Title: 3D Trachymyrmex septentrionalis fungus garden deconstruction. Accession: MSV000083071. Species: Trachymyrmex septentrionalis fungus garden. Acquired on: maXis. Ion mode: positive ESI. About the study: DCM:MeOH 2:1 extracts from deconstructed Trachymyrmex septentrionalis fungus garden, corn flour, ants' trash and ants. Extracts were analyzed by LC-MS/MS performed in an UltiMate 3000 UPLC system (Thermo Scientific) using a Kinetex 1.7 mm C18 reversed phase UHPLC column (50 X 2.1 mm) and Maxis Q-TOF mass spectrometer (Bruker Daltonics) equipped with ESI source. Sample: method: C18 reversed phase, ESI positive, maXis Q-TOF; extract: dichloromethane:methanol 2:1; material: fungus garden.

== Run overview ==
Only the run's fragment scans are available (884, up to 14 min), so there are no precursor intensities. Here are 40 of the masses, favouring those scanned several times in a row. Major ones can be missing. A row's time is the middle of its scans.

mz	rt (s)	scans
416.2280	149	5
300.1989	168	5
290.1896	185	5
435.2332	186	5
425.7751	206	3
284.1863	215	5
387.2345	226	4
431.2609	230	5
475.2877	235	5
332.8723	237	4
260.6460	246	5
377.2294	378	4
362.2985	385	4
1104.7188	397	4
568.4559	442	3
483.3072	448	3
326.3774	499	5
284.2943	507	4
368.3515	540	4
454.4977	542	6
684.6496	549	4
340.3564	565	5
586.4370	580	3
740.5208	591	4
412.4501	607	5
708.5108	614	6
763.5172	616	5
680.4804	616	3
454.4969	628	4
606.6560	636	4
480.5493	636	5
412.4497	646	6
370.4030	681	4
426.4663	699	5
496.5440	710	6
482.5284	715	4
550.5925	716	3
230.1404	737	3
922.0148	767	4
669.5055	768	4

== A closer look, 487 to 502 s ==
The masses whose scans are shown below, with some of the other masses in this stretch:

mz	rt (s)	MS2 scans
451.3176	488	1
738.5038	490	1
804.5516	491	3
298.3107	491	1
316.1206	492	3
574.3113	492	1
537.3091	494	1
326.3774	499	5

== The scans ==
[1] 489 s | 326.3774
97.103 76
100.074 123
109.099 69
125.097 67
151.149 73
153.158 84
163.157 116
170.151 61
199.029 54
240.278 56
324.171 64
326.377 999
Tentative composition C22H48N+. A better scan would help confirm this.

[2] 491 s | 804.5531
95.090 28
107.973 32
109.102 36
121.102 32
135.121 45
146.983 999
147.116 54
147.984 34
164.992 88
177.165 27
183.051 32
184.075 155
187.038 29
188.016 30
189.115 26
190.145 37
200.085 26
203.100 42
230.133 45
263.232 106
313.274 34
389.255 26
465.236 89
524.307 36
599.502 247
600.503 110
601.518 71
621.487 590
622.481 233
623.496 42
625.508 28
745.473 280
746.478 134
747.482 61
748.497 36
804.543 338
Tentatively the lipid PC 36:4 (C44H80NO8P, [M+Na]+). Confidence 0.58.
Fragment ions: 164.992 = C2H7NaO5P+; 147.116 = C11H15+; 146.983 = C2H5NaO4P+

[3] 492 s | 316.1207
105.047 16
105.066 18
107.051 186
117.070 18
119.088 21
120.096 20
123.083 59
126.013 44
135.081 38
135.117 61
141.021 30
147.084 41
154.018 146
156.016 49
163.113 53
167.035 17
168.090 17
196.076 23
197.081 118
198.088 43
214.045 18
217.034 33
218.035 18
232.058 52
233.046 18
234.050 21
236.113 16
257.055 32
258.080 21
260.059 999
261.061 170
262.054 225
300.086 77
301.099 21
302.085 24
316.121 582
[M+H]+ of C17H18ClN3O; best candidate, uncertain: Bumetrizole, Cc1cc(-n2nc3ccc(Cl)cc3n2)c(O)c(C(C)(C)C)c1. A better scan would help confirm this. Confidence 0.55.
Ranked candidates for C17H18ClN3O [M+H]+: Bumetrizole, Cc1cc(-n2nc3ccc(Cl)cc3n2)c(O)c(C(C)(C)C)c1: 0.55; something else: 0.45
Fragment ions: 316.121 = C17H19ClN3O+ (precursor); 260.059 = C13H11ClN3O+; 163.113 = C11H15O+; 154.018 = C6H5ClN3+; 135.117 = C10H15+

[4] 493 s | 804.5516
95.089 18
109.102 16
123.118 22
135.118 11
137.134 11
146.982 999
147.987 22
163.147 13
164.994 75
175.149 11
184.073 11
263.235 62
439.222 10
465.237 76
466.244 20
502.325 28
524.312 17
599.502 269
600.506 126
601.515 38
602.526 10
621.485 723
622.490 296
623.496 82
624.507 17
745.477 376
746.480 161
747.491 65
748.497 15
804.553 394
Tentatively the lipid PC 36:4 (C44H80NO8P, [M+Na]+). Confidence 0.59.
Fragment ions: 804.553 = C44H80NNaO8P+ (precursor); 745.477 = C41H71NaO8P+; 263.235 = C16H32NaO+; 164.994 = C2H7NaO5P+; 146.982 = C2H5NaO4P+

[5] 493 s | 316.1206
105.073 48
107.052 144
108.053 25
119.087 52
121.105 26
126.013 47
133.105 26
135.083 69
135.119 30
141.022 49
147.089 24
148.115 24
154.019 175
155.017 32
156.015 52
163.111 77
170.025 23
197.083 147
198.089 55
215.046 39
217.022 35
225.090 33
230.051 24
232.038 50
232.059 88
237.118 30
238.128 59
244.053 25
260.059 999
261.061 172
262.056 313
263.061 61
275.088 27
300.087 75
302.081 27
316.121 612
[M+H]+ of C17H18ClN3O; best candidate, uncertain: Bumetrizole, Cc1cc(-n2nc3ccc(Cl)cc3n2)c(O)c(C(C)(C)C)c1. Confidence 0.56. Class: Azoles. A better scan would help confirm this.
Ranked candidates for C17H18ClN3O [M+H]+: Bumetrizole, Cc1cc(-n2nc3ccc(Cl)cc3n2)c(O)c(C(C)(C)C)c1: 0.56; something else: 0.44
Fragment ions: 316.121 = C17H19ClN3O+ (precursor); 260.059 = C13H11ClN3O+; 154.019 = C8H7ClO+•; 141.022 = C6H6ClN2+

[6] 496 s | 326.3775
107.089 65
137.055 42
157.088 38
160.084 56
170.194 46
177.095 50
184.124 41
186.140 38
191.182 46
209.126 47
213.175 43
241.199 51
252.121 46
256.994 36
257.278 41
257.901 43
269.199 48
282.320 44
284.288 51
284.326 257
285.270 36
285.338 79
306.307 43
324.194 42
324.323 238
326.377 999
The ion is C22H48N+. A better scan would help confirm this.

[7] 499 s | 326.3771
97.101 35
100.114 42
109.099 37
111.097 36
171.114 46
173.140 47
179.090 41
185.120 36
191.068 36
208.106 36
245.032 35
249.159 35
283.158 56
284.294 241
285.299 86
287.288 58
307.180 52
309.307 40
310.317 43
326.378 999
Tentative composition C22H48N+. A better scan would help confirm this.

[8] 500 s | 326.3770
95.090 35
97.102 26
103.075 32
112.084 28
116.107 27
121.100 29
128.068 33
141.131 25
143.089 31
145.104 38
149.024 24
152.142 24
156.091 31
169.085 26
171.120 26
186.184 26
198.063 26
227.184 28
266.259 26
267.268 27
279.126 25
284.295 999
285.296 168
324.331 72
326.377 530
Tentative composition C22H48N+. A better scan would help confirm this.

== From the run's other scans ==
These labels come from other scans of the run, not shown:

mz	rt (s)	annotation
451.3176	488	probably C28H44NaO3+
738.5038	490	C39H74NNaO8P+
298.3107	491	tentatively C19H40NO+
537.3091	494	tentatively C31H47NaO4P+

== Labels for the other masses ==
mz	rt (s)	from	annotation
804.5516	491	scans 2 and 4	tentatively PC 36:4, C44H80NO8P [M+Na]+
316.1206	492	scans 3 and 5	tentatively Bumetrizole, C17H18ClN3O [M+H]+, usually a lab contaminant
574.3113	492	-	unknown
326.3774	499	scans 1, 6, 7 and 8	tentatively C22H48N+